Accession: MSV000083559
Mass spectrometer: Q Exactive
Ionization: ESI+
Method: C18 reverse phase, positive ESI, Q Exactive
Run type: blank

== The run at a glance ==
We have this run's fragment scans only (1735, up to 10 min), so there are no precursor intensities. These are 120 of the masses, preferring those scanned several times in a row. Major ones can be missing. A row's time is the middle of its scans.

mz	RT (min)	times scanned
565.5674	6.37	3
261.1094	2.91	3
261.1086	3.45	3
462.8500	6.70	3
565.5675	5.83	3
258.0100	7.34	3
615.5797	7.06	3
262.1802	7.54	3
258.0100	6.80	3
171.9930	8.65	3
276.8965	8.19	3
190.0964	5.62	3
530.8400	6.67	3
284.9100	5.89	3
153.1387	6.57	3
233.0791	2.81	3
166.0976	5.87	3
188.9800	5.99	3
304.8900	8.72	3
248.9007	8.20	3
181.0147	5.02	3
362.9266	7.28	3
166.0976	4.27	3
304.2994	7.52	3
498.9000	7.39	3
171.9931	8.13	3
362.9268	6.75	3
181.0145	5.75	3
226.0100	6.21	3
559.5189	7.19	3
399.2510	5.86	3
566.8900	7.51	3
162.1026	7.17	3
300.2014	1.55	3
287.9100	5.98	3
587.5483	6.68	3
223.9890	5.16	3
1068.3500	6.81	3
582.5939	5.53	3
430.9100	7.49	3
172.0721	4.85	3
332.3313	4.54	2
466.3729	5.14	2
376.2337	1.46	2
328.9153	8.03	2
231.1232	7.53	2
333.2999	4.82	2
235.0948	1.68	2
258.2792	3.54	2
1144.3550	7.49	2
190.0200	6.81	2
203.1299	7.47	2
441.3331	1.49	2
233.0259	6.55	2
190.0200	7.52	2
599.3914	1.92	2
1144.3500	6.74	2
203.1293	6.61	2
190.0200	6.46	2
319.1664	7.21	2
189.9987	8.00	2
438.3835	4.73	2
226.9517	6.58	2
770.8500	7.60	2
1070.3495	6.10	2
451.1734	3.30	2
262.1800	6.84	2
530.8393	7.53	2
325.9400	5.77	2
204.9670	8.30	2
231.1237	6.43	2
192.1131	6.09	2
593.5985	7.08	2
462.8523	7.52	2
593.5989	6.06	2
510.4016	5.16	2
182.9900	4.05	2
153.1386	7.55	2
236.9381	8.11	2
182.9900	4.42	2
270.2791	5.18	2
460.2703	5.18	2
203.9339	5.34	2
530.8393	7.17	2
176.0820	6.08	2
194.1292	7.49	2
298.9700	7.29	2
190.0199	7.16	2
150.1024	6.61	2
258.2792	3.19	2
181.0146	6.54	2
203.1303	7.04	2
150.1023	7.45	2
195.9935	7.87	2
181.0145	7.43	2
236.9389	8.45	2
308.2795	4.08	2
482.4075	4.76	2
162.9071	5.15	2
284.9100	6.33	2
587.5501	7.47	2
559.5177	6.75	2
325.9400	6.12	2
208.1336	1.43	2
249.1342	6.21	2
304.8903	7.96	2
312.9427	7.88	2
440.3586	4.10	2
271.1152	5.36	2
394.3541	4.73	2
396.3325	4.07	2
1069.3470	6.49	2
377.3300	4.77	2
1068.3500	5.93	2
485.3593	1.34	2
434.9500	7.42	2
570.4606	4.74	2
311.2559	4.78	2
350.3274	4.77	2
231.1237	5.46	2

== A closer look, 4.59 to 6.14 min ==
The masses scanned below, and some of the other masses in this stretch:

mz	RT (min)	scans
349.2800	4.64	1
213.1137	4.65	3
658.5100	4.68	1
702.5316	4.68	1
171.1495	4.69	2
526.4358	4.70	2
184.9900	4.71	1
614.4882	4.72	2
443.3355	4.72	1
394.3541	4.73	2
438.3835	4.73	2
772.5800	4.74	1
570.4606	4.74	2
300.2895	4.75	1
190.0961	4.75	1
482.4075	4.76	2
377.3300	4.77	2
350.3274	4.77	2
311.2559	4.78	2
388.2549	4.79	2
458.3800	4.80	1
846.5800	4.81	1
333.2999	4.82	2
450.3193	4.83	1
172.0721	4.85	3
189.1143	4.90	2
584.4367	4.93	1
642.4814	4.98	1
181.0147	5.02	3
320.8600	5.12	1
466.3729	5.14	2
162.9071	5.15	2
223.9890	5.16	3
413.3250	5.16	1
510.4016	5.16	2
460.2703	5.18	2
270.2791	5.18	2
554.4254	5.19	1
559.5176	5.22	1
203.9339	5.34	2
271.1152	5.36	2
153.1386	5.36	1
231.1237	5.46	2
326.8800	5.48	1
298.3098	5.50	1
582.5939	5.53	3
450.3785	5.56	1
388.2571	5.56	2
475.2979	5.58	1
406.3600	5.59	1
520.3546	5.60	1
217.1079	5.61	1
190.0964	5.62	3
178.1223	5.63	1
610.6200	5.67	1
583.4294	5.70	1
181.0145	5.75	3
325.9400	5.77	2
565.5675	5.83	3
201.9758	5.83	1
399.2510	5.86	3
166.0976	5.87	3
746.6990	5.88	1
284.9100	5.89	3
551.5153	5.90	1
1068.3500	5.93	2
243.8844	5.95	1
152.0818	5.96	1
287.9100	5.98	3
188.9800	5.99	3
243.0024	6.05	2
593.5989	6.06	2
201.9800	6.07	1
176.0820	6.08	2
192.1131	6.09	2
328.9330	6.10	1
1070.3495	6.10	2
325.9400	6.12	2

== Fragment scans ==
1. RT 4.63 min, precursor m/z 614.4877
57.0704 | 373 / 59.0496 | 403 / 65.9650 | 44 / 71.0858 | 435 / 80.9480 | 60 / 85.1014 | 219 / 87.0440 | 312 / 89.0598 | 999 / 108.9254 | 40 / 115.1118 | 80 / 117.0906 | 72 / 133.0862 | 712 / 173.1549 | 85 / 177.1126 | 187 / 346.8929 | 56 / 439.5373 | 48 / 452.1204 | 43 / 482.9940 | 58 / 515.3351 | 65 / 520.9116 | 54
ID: Tentatively CCCCCCCCCCCCCOCCOCCOCCOCCOCCOCCOCCOCCOCCO or a related isomer (C31H64O10, [M+NH4]+). (p = 0.52). Class: Organooxygen compounds.
Structure candidates for C31H64O10 [M+NH4]+, most likely first: CCCCCCCCCCCCCOCCOCCOCCOCCOCCOCCOCCOCCOCCO 0.09 | CCCCCCCCCCOCC(C)OCC(C)OCC(C)OCCOCCOCCOCCOCCOCCO 0.07 | CCCCCCCOCC(C)OCC(C)OCC(C)OCC(C)OCC(C)OCC(C)OCCOCCOCCO (in silico) 0.05 | none of these 0.79
Peak formulas, by exact mass: 57.0704 C4H9+ | 59.0496 C3H7O+ | 71.0858 C5H11+ | 85.1014 C6H13+ | 87.0440 C4H7O2+ | 89.0598 C4H9O2+ | 115.1118 C7H15O+ | 117.0906 C6H13O2+ | 133.0862 C6H13O3+ | 177.1126 C8H17O4+

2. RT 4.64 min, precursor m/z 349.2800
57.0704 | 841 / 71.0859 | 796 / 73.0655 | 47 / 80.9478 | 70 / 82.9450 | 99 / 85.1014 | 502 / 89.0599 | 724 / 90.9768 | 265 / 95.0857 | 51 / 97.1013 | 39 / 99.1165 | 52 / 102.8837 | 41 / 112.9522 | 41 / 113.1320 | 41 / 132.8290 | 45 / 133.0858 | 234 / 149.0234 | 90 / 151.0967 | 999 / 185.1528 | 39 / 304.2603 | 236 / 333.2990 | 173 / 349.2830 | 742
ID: By mass alone: 99.1165 C7H15+, 95.0857 C7H11+, 89.0599 C4H9O2+, 85.1014 C6H13+, 71.0859 C5H11+, 57.0704 C4H9+.

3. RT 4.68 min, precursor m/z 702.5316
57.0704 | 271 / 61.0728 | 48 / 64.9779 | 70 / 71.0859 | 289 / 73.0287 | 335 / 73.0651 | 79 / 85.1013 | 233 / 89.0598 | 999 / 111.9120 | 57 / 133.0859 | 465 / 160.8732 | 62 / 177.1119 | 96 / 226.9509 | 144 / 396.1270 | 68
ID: Tentative composition C35H76NO12+. A better scan would help confirm this. (p = 0.51).
Structure candidates for C35H72O12 [M+NH4]+, most likely first: CCCCCCCCCCCCCOCCOCCOCCOCCOCCOCCOCCOCCOCCOCCOCCO 0.26 | none of these 0.74
Peak formulas, by exact mass: 57.0704 C4H9+ | 71.0859 C5H11+ | 73.0287 C3H5O2+ | 73.0651 C4H9O+ | 85.1013 C6H13+ | 89.0598 C4H9O2+ | 133.0859 C6H13O3+ | 177.1119 C8H17O4+

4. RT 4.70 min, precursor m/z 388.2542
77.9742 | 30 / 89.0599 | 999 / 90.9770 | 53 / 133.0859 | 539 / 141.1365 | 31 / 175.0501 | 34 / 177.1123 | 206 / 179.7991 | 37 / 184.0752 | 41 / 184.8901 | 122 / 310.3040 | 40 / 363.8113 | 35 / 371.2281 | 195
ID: Likely Octaethylene glycol, OCCOCCOCCOCCOCCOCCOCCOCCO (C16H34O9, [M+NH4]+). (p = 0.90). Class: Organooxygen compounds.
Structure candidates for C16H34O9 [M+NH4]+, most likely first: Octaethylene glycol, OCCOCCOCCOCCOCCOCCOCCOCCO 0.90 | none of these 0.10
Peak formulas, by exact mass: 89.0599 C4H9O2+ from *CCOCCO | 133.0859 C6H13O3+ from *CCOCCOCCO | 177.1123 C8H17O4+ from *CCOCCOCCOCCO | 371.2281 C16H35O9+

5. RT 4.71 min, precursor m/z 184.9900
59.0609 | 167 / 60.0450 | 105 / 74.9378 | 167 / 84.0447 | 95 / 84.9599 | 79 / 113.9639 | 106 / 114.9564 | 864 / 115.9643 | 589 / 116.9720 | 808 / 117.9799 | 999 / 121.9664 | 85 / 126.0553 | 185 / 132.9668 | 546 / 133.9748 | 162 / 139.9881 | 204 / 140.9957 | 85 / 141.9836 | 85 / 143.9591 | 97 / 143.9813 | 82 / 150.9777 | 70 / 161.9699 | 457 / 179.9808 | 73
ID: Likely inorganic or metal-containing ion. (p = 0.80)

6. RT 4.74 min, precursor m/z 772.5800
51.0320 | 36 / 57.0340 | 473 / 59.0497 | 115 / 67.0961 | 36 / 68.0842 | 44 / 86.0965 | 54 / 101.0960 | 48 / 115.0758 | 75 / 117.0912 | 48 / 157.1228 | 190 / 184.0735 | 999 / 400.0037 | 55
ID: By mass alone: 157.1228 C9H17O2+, 115.0758 C6H11O2+, 86.0965 C5H12N+, 59.0497 C3H7O+, 57.0340 C3H5O+.

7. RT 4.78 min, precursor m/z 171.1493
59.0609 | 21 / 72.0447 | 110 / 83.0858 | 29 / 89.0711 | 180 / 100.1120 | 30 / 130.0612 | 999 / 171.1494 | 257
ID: Likely formula C9H18N2O ([M+H]+, ion C9H19N2O+). Much of the strong signal is not assigned to this ion.

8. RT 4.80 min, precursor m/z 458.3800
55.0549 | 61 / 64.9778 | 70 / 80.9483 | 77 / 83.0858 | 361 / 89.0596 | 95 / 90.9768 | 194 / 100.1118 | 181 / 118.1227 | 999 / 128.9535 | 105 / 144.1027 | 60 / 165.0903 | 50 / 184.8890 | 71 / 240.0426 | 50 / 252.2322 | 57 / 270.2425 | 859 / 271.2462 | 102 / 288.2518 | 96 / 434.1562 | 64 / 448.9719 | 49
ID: By mass alone: 144.1027 C7H14NO2+, 118.1227 C6H16NO+, 100.1118 C6H14N+, 89.0596 C4H9O2+, 83.0858 C6H11+, 55.0549 C4H7+.

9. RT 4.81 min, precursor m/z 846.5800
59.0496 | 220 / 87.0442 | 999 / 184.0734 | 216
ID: By mass alone: 87.0442 C4H7O2+, 59.0496 C3H7O+.

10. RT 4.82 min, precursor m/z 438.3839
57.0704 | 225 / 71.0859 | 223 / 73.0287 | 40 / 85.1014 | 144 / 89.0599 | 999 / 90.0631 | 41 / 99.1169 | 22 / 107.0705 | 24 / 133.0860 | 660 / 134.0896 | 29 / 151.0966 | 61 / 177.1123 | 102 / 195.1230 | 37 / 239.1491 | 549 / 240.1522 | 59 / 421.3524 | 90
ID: By mass alone: 89.0599 C4H9O2+, 85.1014 C6H13+, 71.0859 C5H11+, 57.0704 C4H9+.

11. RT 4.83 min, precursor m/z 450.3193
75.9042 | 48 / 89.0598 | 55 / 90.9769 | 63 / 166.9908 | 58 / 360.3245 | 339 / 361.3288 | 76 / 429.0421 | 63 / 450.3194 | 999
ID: Likely formula C24H45NO5 ([M+Na]+, ion C24H45NNaO5+). A better scan would help confirm this. (p = 0.71)

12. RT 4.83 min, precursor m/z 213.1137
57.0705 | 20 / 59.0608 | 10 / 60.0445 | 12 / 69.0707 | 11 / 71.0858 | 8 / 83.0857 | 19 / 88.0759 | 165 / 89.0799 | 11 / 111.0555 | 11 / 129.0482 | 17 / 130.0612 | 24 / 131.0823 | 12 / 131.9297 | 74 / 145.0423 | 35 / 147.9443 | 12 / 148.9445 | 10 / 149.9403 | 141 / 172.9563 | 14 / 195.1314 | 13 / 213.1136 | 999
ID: Likely inorganic or metal-containing ion. A better scan would help confirm this. (p = 0.76)

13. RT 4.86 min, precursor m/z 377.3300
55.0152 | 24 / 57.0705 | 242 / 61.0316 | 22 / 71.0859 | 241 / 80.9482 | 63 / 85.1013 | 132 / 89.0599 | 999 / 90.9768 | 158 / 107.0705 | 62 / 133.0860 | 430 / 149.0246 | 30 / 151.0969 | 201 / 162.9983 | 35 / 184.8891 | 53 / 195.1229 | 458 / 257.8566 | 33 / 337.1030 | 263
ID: By mass alone: 107.0705 C4H11O3+, 89.0599 C4H9O2+, 85.1013 C6H13+, 71.0859 C5H11+, 57.0705 C4H9+.

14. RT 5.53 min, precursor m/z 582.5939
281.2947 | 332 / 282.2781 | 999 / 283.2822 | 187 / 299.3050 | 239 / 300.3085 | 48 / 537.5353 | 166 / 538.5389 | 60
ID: Tentatively N-[2-(hexadecanoylamino)ethyl]octadecanamide, CCCCCCCCCCCCCCCCCC(=O)NCCNC(=O)CCCCCCCCCCCCCCC or a related isomer (C36H72N2O2, [M+NH4]+). (p = 0.50).
Peak formulas, by exact mass: 281.2947 C18H37N2+ | 282.2781 C18H36NO+ | 299.3050 C18H39N2O+ | 537.5353 C34H69N2O2+

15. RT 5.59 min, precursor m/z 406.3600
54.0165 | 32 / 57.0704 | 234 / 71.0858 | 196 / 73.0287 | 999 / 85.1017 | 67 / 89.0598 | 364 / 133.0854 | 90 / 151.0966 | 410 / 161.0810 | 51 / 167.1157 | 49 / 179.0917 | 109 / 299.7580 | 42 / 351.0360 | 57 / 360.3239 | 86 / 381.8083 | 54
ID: By mass alone: 89.0598 C4H9O2+, 85.1017 C6H13+, 73.0287 C3H5O2+, 71.0858 C5H11+, 57.0704 C4H9+.

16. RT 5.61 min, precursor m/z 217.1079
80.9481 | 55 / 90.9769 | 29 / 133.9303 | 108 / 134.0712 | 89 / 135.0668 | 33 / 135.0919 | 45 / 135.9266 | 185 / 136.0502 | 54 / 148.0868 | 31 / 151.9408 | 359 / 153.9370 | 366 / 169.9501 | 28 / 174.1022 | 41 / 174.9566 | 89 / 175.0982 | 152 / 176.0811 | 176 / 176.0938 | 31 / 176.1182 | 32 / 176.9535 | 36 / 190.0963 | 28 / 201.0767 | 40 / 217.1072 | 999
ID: Tentative composition C11H13N4O+. The call may need more than this one scan.

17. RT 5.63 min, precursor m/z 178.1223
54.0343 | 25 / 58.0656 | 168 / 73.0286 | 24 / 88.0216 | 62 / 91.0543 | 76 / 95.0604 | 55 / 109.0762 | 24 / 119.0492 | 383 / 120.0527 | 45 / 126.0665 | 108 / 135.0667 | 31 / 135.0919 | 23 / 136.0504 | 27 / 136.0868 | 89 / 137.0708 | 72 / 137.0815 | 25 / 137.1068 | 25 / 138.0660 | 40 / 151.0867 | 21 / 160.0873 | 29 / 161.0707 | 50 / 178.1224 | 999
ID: Tentative composition C11H16NO+. (p = 0.66).
Structure candidates for C11H16NO [M]+, most likely first: (2-formylphenyl)methyl-trimethylazanium, C[N+](C)(C)Cc1ccccc1C=O 0.08 | (3-formylphenyl)methyl-trimethylazanium, C[N+](C)(C)Cc1cccc(C=O)c1 0.06 | (4-formylphenyl)methyl-trimethylazanium, C[N+](C)(C)Cc1ccc(C=O)cc1 0.03 | none of these 0.83
Peak formulas, by exact mass: 54.0343 C3H4N+ | 58.0656 C3H8N+ | 91.0543 C7H7+ | 119.0492 C8H7O+ | 178.1224 C11H16NO+ (precursor)

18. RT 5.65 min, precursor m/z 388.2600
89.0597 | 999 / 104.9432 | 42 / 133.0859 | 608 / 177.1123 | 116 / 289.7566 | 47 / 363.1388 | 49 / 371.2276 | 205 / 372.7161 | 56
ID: By mass alone: 89.0597 C4H9O2+. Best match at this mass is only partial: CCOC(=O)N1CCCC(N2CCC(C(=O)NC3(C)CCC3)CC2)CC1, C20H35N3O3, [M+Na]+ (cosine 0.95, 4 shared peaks).

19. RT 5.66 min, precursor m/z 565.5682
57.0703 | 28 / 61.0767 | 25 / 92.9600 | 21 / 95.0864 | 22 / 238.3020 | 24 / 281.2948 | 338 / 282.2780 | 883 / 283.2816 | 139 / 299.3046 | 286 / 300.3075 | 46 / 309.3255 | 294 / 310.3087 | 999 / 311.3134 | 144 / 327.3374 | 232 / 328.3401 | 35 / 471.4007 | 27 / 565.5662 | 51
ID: The ion is C36H73N2O2+. (p = 1.00). Class: Fatty Acyls.
Peak formulas, by exact mass: 281.2948 C18H37N2+ | 282.2780 C18H36NO+ | 299.3046 C18H39N2O+ | 309.3255 C20H41N2+ | 327.3374 C20H43N2O+ | 565.5662 C36H73N2O2+ (precursor)

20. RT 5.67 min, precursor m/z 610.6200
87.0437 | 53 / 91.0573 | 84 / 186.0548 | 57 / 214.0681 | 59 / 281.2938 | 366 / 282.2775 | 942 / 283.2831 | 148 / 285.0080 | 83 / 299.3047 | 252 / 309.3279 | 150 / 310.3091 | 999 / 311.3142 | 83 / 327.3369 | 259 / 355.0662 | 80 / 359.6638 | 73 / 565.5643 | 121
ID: Mass differences fit C2H7N to 565.5643. By mass alone: 87.0437 C4H7O2+.

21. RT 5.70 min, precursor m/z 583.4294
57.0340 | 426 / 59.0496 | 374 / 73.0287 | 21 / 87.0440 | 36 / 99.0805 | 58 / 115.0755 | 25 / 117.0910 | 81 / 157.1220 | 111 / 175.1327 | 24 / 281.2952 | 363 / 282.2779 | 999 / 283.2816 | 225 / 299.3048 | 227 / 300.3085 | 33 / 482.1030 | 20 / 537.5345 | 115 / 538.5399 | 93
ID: By mass alone: 59.0496 C3H7O+, 57.0340 C3H5O+.

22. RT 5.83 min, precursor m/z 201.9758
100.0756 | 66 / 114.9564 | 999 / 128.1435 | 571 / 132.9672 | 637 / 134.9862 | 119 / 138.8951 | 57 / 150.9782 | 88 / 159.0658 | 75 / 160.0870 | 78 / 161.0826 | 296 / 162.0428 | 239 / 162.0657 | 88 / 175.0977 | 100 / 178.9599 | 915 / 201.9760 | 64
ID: Likely inorganic or metal-containing ion. (p = 0.80)

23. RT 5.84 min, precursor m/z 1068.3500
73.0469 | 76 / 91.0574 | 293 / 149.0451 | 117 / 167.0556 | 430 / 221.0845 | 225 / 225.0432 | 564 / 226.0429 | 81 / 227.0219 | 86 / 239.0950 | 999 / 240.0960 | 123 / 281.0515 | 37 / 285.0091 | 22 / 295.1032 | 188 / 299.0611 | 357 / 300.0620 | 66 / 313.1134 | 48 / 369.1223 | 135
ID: Likely siloxane background ion. (p = 0.95)

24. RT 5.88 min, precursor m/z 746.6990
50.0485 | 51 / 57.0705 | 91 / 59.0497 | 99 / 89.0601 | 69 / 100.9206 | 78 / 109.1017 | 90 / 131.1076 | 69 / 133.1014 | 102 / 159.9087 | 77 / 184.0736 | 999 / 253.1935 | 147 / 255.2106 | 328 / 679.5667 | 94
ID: By mass alone: 133.1014 C10H13+, 131.1076 C7H15O2+, 109.1017 C8H13+, 89.0601 C4H9O2+, 59.0497 C3H7O+, 57.0705 C4H9+.

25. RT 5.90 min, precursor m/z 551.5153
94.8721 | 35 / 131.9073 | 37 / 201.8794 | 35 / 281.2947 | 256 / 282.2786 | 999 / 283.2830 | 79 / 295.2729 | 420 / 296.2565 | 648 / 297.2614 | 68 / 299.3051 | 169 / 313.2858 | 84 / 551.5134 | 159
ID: Tentative composition C34H67N2O3+. (p = 0.84).
Peak formulas, by exact mass: 281.2947 C18H37N2+ | 282.2786 C18H36NO+ | 295.2729 C18H35N2O+ | 299.3051 C18H39N2O+ | 313.2858 C18H37N2O2+ | 551.5134 C34H67N2O3+ (precursor)

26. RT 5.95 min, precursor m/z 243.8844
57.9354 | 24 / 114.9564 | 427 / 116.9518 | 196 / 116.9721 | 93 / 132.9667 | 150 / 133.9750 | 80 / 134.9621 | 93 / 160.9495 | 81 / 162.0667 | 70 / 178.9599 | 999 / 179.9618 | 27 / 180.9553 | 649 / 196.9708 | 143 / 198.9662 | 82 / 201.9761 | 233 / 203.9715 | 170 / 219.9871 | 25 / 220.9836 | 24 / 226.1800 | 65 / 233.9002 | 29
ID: Likely inorganic or metal-containing ion. (p = 0.80)

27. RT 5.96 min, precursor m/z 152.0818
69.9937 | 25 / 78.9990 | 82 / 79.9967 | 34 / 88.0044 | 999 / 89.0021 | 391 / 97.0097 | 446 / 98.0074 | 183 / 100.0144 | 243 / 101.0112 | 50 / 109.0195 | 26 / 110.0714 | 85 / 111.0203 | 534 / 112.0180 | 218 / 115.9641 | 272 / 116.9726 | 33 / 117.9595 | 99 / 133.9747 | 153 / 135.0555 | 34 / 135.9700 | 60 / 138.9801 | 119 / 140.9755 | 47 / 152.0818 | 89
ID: Tentative composition C7H10N3O+. The call may need more than this one scan. Much of the strong signal is not assigned to this ion.

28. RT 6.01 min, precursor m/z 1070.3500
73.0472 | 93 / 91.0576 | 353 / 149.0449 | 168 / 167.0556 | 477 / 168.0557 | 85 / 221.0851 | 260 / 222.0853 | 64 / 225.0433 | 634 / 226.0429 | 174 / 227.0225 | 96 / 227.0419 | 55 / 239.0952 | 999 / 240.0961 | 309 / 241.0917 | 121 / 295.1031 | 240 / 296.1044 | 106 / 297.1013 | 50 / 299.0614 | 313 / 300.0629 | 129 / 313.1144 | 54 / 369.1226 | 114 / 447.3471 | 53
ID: Likely siloxane background ion. (p = 0.95)

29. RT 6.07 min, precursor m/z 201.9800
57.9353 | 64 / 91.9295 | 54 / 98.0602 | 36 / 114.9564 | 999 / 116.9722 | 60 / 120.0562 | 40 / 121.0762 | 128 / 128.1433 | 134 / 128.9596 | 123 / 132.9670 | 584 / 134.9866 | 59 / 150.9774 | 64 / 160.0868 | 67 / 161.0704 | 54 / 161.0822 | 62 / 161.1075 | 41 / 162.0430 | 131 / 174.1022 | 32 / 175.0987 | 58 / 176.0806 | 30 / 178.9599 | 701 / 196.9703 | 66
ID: Likely inorganic or metal-containing ion. (p = 0.80)

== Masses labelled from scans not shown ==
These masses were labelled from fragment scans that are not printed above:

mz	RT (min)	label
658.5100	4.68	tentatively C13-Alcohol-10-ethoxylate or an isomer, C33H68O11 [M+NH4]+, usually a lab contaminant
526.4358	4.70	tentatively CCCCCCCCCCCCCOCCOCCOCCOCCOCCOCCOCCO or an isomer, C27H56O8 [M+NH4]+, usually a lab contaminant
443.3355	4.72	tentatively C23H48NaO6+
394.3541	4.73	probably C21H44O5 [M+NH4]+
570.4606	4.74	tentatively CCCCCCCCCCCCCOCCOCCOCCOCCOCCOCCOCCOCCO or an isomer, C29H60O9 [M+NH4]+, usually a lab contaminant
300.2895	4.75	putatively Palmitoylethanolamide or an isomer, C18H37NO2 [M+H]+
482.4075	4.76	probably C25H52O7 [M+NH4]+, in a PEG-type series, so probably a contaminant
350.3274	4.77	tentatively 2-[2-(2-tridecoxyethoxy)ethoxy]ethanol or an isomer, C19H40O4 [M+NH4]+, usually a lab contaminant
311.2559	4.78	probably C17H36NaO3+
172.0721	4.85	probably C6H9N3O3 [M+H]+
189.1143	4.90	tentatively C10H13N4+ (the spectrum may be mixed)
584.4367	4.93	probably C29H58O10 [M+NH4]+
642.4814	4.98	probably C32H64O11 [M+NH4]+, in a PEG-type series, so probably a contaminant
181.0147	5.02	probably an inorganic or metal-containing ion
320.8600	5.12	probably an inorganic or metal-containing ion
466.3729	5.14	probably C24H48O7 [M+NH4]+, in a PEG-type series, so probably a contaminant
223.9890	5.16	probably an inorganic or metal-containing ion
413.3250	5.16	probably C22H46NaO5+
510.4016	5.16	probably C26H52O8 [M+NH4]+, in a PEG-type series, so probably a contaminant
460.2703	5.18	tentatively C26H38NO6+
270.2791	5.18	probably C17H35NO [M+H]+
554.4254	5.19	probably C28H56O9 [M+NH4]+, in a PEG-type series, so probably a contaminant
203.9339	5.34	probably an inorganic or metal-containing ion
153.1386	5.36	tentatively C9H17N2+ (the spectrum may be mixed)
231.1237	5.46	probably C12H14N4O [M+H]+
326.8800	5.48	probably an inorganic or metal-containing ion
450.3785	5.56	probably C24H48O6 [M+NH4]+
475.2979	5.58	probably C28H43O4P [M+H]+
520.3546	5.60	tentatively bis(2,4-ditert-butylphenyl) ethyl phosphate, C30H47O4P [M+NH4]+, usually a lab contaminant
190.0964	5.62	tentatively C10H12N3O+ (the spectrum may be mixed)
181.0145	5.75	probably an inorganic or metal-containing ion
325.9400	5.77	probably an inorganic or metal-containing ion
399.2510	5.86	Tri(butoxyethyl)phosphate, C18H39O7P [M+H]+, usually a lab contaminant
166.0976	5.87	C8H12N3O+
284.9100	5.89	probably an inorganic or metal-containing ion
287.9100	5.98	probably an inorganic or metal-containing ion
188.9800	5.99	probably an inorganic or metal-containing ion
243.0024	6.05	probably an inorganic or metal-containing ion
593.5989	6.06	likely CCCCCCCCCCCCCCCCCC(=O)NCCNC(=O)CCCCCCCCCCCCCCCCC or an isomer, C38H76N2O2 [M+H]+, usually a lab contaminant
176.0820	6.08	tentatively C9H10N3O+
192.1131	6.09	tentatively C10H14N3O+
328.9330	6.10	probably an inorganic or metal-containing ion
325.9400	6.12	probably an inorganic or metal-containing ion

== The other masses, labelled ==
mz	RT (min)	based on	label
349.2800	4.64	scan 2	unknown
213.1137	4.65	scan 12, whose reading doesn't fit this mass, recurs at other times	unknown (perhaps background, or a peak's tail)
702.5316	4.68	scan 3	tentatively C35H76NO12+
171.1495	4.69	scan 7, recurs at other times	probably C9H18N2O [M+H]+ (the spectrum may be mixed) (perhaps background, or a peak's tail)
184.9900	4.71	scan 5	probably an inorganic or metal-containing ion
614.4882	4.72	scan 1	tentatively CCCCCCCCCCCCCOCCOCCOCCOCCOCCOCCOCCOCCOCCO or an isomer, C31H64O10 [M+NH4]+, usually a lab contaminant
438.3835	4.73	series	likely a PEG-type polymer or detergent, in a series with steps of C2H4O
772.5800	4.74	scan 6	unknown
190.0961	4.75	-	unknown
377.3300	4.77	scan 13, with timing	probably [M+H]+ of the molecule that gives 394.3541 (C21H44O5)
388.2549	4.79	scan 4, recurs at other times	likely Octaethylene glycol, C16H34O9 [M+NH4]+, usually a lab contaminant (perhaps background, or a peak's tail)
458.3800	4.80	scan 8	unknown
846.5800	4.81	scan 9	unknown
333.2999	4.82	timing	probably [M+H]+ of the molecule that gives 350.3274 (tentatively 2-[2-(2-tridecoxyethoxy)ethoxy]ethanol or an isomer), usually a lab contaminant
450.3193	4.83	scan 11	probably C24H45NO5 [M+Na]+
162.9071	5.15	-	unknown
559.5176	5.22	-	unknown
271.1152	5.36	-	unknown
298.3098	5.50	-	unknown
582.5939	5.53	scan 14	tentatively N-[2-(hexadecanoylamino)ethyl]octadecanamide or an isomer, C36H72N2O2 [M+NH4]+, usually a lab contaminant
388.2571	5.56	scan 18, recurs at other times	unknown (perhaps background, or a peak's tail)
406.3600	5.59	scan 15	unknown
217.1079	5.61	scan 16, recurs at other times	tentatively C11H13N4O+ (perhaps background, or a peak's tail)
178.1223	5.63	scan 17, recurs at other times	tentatively C11H16NO+ (perhaps background, or a peak's tail)
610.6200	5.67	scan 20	unknown
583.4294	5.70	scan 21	unknown
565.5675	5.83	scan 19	C36H73N2O2+
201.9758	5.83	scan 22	probably an inorganic or metal-containing ion
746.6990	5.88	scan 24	unknown
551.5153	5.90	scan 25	tentatively C34H67N2O3+
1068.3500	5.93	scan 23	probably a siloxane background ion
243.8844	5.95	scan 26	probably an inorganic or metal-containing ion
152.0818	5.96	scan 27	tentatively C7H10N3O+ (the spectrum may be mixed)
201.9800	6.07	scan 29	probably an inorganic or metal-containing ion
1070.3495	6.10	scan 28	probably a siloxane background ion

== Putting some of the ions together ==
- At 4.73 min, 2 masses probably come from one molecule, C21H44O5: 394.3541 [M+NH4]+ and 377.3300 [M+H]+.
- At 4.77 min, 2 masses probably come from one molecule, tentatively 2-[2-(2-tridecoxyethoxy)ethoxy]ethanol or an isomer (C19H40O4), usually a lab contaminant: 350.3274 [M+NH4]+ and 333.2999 [M+H]+.